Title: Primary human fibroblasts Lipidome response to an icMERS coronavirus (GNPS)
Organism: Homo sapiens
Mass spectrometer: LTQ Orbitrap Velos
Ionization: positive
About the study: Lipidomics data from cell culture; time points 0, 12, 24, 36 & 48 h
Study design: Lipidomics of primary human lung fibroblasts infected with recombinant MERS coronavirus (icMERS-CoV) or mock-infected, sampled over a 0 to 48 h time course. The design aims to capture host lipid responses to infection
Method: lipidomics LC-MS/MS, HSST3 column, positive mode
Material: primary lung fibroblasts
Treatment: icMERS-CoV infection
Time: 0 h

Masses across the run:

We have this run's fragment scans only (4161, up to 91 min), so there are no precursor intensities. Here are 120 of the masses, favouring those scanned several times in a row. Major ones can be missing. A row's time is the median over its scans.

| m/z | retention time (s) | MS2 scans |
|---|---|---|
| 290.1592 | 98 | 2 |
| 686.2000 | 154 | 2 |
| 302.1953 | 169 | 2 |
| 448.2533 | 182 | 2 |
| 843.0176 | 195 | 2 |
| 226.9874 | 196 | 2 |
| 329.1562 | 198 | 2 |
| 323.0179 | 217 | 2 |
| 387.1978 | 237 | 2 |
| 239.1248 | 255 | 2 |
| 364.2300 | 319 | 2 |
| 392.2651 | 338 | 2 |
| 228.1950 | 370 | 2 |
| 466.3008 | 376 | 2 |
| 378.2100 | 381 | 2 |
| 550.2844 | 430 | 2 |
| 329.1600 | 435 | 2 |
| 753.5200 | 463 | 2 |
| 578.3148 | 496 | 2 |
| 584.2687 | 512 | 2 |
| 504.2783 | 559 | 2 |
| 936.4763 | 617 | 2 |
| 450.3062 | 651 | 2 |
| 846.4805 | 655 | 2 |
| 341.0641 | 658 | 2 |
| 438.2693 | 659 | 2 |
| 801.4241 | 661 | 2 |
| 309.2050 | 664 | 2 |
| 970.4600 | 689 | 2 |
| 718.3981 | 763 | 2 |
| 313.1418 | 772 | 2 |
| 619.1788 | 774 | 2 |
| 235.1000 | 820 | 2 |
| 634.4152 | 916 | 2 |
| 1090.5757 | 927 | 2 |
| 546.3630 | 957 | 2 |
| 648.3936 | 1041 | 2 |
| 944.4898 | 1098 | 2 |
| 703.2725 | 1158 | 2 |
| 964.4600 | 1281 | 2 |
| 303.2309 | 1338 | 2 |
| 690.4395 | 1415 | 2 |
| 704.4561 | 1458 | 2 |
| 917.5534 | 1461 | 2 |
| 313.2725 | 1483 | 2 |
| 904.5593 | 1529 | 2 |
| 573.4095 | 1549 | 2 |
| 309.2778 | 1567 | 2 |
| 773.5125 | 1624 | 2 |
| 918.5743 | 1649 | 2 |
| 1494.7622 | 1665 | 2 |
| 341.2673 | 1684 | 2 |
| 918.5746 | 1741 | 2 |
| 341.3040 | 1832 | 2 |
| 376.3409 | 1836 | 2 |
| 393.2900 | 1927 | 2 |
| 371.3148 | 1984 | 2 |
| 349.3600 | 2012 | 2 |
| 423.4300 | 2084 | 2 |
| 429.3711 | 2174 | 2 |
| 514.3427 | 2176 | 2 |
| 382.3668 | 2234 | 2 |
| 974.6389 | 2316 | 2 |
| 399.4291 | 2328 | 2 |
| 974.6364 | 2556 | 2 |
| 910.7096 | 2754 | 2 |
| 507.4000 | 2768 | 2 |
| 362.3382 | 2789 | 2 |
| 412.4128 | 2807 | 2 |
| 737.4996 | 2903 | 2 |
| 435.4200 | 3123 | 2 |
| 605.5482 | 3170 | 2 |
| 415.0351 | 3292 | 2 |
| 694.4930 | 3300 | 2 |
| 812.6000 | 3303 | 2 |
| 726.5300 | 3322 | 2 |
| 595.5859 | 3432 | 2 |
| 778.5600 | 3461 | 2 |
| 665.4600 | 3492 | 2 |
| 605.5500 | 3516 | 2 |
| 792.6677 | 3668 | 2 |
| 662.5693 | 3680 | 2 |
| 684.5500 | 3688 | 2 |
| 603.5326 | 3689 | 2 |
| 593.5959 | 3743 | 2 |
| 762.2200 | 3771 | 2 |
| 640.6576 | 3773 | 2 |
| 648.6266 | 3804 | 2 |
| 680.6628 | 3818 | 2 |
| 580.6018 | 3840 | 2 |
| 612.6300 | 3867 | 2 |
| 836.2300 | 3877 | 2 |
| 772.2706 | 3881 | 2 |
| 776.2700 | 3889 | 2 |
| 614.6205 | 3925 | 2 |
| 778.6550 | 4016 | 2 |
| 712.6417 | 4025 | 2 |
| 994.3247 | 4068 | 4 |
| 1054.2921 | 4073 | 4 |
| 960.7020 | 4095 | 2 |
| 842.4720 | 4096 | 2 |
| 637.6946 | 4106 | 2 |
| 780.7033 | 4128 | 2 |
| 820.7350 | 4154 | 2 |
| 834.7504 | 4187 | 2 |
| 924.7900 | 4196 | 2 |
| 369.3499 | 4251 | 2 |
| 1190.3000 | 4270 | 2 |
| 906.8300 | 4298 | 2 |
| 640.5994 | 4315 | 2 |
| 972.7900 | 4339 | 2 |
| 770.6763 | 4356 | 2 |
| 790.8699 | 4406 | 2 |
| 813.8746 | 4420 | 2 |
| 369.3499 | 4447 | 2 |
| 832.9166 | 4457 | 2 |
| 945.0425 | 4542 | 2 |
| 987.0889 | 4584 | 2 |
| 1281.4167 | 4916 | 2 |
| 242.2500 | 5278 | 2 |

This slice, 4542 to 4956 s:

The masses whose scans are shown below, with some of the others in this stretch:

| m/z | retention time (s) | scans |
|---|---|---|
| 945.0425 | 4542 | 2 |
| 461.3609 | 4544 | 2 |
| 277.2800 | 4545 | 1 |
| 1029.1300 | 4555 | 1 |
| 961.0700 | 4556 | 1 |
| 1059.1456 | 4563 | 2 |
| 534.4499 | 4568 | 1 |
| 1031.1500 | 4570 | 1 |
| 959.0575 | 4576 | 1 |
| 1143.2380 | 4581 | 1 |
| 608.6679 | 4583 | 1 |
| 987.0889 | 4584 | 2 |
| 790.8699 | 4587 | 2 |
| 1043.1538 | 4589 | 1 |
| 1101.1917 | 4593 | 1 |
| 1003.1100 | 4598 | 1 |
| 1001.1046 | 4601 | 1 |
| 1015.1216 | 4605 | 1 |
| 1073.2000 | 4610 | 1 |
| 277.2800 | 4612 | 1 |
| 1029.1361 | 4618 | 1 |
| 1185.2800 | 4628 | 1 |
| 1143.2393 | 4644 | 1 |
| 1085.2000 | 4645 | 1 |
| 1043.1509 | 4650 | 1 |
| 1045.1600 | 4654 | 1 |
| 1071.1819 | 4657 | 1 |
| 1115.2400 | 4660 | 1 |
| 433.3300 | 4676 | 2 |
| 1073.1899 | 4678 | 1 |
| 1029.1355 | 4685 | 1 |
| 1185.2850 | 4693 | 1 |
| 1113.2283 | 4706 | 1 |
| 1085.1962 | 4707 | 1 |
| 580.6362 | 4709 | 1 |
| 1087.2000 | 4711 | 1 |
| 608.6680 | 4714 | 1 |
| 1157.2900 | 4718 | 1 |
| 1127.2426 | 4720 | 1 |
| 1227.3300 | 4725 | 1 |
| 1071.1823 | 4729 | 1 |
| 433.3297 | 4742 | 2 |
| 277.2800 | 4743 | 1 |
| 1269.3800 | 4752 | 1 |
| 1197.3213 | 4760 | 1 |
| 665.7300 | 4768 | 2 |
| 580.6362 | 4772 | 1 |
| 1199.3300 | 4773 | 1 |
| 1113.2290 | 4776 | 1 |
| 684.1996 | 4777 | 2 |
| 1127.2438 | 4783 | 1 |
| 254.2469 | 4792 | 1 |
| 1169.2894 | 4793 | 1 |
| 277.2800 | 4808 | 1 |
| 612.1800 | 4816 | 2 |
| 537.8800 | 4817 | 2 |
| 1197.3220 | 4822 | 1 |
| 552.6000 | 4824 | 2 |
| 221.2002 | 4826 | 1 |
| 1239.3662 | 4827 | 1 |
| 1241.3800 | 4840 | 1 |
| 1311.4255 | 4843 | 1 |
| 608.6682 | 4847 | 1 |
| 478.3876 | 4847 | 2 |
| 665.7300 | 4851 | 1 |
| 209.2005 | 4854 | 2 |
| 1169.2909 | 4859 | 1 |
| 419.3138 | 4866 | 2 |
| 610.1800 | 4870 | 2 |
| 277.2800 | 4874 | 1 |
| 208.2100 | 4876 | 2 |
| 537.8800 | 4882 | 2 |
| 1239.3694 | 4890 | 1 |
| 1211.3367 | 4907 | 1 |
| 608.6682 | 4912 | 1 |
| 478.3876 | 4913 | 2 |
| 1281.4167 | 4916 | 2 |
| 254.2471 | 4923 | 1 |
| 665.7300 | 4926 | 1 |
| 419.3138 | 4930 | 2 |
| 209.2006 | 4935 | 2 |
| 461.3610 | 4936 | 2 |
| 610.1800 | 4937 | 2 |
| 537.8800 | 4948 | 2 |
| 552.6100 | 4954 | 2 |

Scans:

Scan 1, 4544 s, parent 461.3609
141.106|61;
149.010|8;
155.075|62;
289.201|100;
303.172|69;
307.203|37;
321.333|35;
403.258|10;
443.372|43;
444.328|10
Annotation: The ion is C29H49O4+. This scan alone may not settle the call. Much of the strong signal is not assigned to this ion.

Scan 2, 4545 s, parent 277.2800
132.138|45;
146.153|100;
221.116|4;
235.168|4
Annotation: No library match. No confident formula.

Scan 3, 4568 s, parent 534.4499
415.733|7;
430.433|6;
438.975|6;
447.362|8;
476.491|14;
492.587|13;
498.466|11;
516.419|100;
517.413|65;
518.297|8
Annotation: Tentative composition C33H60NO4+. This scan alone may not settle the call.

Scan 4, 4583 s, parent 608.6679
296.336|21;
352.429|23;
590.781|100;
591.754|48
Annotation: Tentative composition C41H86NO+.

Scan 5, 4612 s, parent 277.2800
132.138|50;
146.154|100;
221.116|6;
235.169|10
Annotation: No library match. No confident formula.

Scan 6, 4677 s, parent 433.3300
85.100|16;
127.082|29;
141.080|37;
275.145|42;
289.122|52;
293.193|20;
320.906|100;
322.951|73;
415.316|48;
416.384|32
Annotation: Tentative composition C27H45O4+. Much of the strong signal is not assigned to this ion.

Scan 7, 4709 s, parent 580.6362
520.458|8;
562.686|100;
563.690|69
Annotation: Tentative composition C39H82NO+.

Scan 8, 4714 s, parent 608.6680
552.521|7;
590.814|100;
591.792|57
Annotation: Tentative composition C41H86NO+.

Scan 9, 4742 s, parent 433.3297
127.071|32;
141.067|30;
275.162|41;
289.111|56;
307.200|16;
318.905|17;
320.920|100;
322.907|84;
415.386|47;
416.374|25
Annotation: Tentative composition C27H45O4+. Much of the strong signal is not assigned to this ion.

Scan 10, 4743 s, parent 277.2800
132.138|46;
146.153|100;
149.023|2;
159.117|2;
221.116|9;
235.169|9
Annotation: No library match. No confident formula.

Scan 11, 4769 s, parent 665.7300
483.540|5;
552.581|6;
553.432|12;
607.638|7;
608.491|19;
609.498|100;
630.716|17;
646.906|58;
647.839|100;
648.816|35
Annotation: Reads as inorganic or metal-containing ion. Confidence 0.65.

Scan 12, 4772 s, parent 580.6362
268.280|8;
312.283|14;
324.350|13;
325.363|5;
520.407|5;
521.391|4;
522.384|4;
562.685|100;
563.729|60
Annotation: Reads as inorganic or metal-containing ion. This scan alone may not settle the call. Confidence 0.78.

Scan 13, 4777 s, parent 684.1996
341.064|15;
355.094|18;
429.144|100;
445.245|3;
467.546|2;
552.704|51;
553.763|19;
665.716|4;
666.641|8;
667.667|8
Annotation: Reads as siloxane background ion. This scan alone may not settle the call. Confidence 0.93.

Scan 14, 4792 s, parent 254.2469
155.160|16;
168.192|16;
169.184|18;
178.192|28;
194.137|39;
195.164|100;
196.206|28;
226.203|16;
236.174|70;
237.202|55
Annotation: Tentative composition C16H32NO+. Much of the strong signal is not assigned to this ion.

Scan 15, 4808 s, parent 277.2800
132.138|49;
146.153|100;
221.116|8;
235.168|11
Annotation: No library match. No confident formula.

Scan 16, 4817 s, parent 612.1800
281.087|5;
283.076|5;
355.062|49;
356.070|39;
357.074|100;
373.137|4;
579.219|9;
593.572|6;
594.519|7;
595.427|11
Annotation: Reads as siloxane background ion. This scan alone may not settle the call. Confidence 0.93.

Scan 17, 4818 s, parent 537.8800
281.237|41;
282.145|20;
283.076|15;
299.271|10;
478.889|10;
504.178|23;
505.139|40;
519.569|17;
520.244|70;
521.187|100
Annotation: Reads as inorganic or metal-containing ion. This scan alone may not settle the call. Confidence 0.78.

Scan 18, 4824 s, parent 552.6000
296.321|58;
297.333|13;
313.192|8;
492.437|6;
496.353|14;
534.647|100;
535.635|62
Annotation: Reads as inorganic or metal-containing ion. Confidence 0.80.

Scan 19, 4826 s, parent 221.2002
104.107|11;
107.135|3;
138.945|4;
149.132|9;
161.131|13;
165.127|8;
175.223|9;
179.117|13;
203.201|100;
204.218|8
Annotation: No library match. No confident formula. Fragments with one fitting formula: 149.132 C11H17+.

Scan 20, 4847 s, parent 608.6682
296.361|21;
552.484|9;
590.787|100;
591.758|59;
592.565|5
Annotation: Reads as inorganic or metal-containing ion. Confidence 0.80.

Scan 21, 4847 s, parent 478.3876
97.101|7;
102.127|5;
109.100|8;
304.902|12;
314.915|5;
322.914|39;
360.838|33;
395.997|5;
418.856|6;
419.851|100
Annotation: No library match. No confident formula. Fragments with one fitting formula: 109.100 C8H13+, 102.127 C6H16N+, 97.101 C7H13+.

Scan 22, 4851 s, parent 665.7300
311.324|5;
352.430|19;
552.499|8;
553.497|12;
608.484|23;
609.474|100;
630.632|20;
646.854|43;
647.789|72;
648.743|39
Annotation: Reads as inorganic or metal-containing ion. This scan alone may not settle the call. Confidence 0.68.

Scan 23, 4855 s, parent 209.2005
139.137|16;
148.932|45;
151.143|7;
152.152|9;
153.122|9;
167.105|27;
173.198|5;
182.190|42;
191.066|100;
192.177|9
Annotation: The ion is C13H25N2+. This scan alone may not settle the call. Much of the strong signal is not assigned to this ion.

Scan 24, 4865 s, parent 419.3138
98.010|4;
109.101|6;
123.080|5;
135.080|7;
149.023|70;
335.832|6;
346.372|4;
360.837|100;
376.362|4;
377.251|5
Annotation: Ion C26H43O4+, likely [M+H]+ of C26H42O4; structure open.

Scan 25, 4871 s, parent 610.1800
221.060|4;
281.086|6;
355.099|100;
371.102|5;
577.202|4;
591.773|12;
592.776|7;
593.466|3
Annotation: Reads as siloxane background ion. This scan alone may not settle the call. Confidence 0.93.

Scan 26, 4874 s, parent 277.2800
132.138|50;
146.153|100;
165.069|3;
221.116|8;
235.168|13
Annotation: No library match. No confident formula.

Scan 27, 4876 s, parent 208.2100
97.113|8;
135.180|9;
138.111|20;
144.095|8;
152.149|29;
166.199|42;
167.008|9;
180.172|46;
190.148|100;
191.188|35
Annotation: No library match. No confident formula. Precursor loses C2H2O to 166.199, C4H8 to 152.149.

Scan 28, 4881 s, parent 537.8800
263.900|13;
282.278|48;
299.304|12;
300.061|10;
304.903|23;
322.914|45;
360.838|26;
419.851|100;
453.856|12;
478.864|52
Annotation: Reads as inorganic or metal-containing ion. Confidence 0.80.

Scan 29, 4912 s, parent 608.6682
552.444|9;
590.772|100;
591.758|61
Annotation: Reads as inorganic or metal-containing ion. This scan alone may not settle the call. Confidence 0.78.

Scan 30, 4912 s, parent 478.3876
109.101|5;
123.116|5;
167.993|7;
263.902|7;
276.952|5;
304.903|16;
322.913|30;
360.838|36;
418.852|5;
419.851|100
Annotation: Tentative composition C29H52NO4+. This scan alone may not settle the call. Much of the strong signal is not assigned to this ion.

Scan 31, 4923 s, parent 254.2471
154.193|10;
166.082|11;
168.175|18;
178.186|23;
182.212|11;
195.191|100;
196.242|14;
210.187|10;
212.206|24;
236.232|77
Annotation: Tentative composition C16H32NO+. Much of the strong signal is not assigned to this ion.

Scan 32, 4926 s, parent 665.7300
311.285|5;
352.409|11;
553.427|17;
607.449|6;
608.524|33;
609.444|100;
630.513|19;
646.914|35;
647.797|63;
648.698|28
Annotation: Reads as inorganic or metal-containing ion. This scan alone may not settle the call. Confidence 0.55.

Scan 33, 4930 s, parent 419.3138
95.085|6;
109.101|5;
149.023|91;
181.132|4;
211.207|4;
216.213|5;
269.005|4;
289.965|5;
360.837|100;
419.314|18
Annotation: Ion C26H43O4+, likely [M+H]+ of C26H42O4; structure open.

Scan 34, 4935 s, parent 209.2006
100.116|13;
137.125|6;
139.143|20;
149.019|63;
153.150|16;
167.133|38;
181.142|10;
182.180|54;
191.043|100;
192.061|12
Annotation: The ion is C13H25N2+. This scan alone may not settle the call. Much of the strong signal is not assigned to this ion.

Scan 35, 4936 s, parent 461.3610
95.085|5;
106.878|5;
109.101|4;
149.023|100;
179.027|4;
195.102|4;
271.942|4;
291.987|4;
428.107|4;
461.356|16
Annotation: Tentative composition C29H49O4+. Confidence 0.74.
Candidates for C29H48O4 [M+H]+, with the chance of each:
- 0.13 1-O-decyl 2-O-undecyl benzene-1,2-dicarboxylate, CCCCCCCCCCCOC(=O)c1ccccc1C(=O)OCCCCCCCCCC
- 0.06 1-O-decyl 2-O-(9-methyldecyl) benzene-1,2-dicarboxylate, CCCCCCCCCCOC(=O)c1ccccc1C(=O)OCCCCCCCCC(C)C
- 0.04 2-O-(8-methylnonyl) 1-O-undecyl benzene-1,2-dicarboxylate, CCCCCCCCCCCOC(=O)c1ccccc1C(=O)OCCCCCCCC(C)C
- 0.04 CCCCCCCCCCCCCCOC(=O)c1ccccc1C(=O)OC(C)CCC(C)C
- 0.04 1-O-hexadecyl 2-O-(3-methylbutyl) benzene-1,2-dicarboxylate, CCCCCCCCCCCCCCCCOC(=O)c1ccccc1C(=O)OCCC(C)C
- 0.69 not listed
Peak formulas, by exact mass:
- m/z 95.085 C7H11+
- m/z 109.101 C8H13+
- m/z 149.023 C8H5O3+
- m/z 461.356 C29H49O4+ (precursor)

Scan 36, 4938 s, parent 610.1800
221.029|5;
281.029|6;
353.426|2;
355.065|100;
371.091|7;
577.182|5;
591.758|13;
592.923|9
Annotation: Reads as siloxane background ion. This scan alone may not settle the call. Confidence 0.93.

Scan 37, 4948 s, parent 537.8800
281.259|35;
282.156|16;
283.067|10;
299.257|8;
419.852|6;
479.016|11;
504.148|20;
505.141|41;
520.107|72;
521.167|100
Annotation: Reads as inorganic or metal-containing ion. This scan alone may not settle the call. Confidence 0.78.

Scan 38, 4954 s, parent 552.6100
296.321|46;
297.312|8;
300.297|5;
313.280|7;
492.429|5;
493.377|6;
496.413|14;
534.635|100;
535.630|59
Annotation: Reads as inorganic or metal-containing ion. Confidence 0.80.

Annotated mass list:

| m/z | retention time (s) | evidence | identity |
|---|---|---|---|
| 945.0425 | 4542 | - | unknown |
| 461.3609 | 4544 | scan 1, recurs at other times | probably C29H49O4+ (the spectrum may be mixed) (perhaps background, or a peak's tail) |
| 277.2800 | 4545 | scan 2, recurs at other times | unknown (perhaps background, or a peak's tail) |
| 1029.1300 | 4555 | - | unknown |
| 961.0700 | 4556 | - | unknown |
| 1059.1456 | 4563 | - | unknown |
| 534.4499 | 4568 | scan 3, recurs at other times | tentatively C33H60NO4+ (perhaps background, or a peak's tail) |
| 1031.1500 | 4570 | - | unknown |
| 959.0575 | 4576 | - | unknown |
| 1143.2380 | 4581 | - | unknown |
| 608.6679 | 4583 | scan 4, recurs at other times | tentatively C41H86NO+ (perhaps background, or a peak's tail) |
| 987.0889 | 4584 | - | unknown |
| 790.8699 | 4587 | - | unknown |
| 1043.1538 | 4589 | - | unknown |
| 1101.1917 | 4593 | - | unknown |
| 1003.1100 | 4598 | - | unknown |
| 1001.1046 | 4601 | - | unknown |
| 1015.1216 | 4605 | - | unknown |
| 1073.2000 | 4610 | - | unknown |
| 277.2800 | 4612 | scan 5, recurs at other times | unknown (perhaps background, or a peak's tail) |
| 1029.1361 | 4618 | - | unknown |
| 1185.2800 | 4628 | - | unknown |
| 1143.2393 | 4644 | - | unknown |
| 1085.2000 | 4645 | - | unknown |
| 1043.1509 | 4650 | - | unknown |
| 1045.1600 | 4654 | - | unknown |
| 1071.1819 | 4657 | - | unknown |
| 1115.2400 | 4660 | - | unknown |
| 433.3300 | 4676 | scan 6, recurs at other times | tentatively C27H45O4+ (the spectrum may be mixed) (perhaps background, or a peak's tail) |
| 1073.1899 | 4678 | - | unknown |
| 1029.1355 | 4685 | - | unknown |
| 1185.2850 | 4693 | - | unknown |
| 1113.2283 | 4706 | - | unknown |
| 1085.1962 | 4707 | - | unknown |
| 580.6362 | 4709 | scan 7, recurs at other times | tentatively C39H82NO+ (perhaps background, or a peak's tail) |
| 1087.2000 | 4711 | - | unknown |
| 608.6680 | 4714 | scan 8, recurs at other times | tentatively C41H86NO+ (perhaps background, or a peak's tail) |
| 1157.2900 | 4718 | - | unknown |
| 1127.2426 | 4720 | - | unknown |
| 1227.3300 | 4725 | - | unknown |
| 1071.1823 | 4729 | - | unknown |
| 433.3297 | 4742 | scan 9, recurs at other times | tentatively C27H45O4+ (the spectrum may be mixed) (perhaps background, or a peak's tail) |
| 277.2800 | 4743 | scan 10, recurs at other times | unknown (perhaps background, or a peak's tail) |
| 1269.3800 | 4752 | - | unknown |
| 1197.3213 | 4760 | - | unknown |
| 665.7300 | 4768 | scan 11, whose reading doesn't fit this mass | unknown |
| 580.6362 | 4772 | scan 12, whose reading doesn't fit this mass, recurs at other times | unknown (perhaps background, or a peak's tail) |
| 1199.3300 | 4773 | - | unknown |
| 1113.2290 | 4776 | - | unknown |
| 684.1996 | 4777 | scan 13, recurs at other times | probably a siloxane background ion (perhaps background, or a peak's tail) |
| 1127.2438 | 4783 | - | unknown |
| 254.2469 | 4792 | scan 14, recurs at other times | tentatively C16H32NO+ (the spectrum may be mixed) (perhaps background, or a peak's tail) |
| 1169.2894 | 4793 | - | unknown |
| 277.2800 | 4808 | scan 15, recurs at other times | unknown (perhaps background, or a peak's tail) |
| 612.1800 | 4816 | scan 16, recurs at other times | probably a siloxane background ion (perhaps background, or a peak's tail) |
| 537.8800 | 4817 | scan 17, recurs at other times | probably an inorganic or metal-containing ion (perhaps background, or a peak's tail) |
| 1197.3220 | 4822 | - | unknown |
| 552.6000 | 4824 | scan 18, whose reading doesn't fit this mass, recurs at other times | unknown (perhaps background, or a peak's tail) |
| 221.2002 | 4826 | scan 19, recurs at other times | unknown (perhaps background, or a peak's tail) |
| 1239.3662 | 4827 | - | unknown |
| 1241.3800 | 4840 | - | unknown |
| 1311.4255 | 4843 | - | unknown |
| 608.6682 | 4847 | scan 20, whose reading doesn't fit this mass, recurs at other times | unknown (perhaps background, or a peak's tail) |
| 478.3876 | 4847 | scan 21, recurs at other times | unknown (perhaps background, or a peak's tail) |
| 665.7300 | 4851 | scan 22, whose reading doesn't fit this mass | unknown |
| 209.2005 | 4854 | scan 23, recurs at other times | probably C13H25N2+ (the spectrum may be mixed) (perhaps background, or a peak's tail) |
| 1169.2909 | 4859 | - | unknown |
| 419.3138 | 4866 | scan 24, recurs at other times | probably C26H42O4 [M+H]+ (perhaps background, or a peak's tail) |
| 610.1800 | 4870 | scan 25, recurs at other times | probably a siloxane background ion (perhaps background, or a peak's tail) |
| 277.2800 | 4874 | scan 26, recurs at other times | unknown (perhaps background, or a peak's tail) |
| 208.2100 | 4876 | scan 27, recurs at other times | unknown (perhaps background, or a peak's tail) |
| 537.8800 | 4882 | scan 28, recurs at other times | probably an inorganic or metal-containing ion (perhaps background, or a peak's tail) |
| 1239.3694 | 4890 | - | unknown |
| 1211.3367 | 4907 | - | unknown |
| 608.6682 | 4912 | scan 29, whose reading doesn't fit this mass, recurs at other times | unknown (perhaps background, or a peak's tail) |
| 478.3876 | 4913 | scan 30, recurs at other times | tentatively C29H52NO4+ (the spectrum may be mixed) (perhaps background, or a peak's tail) |
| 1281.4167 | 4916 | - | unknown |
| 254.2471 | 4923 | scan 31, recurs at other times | tentatively C16H32NO+ (the spectrum may be mixed) (perhaps background, or a peak's tail) |
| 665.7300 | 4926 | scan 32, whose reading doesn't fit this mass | unknown |
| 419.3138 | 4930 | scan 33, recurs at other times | probably C26H42O4 [M+H]+ (perhaps background, or a peak's tail) |
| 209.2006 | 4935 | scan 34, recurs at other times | probably C13H25N2+ (the spectrum may be mixed) (perhaps background, or a peak's tail) |
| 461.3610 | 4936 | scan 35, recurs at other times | tentatively C29H49O4+ (perhaps background, or a peak's tail) |
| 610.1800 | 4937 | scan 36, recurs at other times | probably a siloxane background ion (perhaps background, or a peak's tail) |
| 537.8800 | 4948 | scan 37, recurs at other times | probably an inorganic or metal-containing ion (perhaps background, or a peak's tail) |
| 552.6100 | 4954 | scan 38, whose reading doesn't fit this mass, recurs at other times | unknown (perhaps background, or a peak's tail) |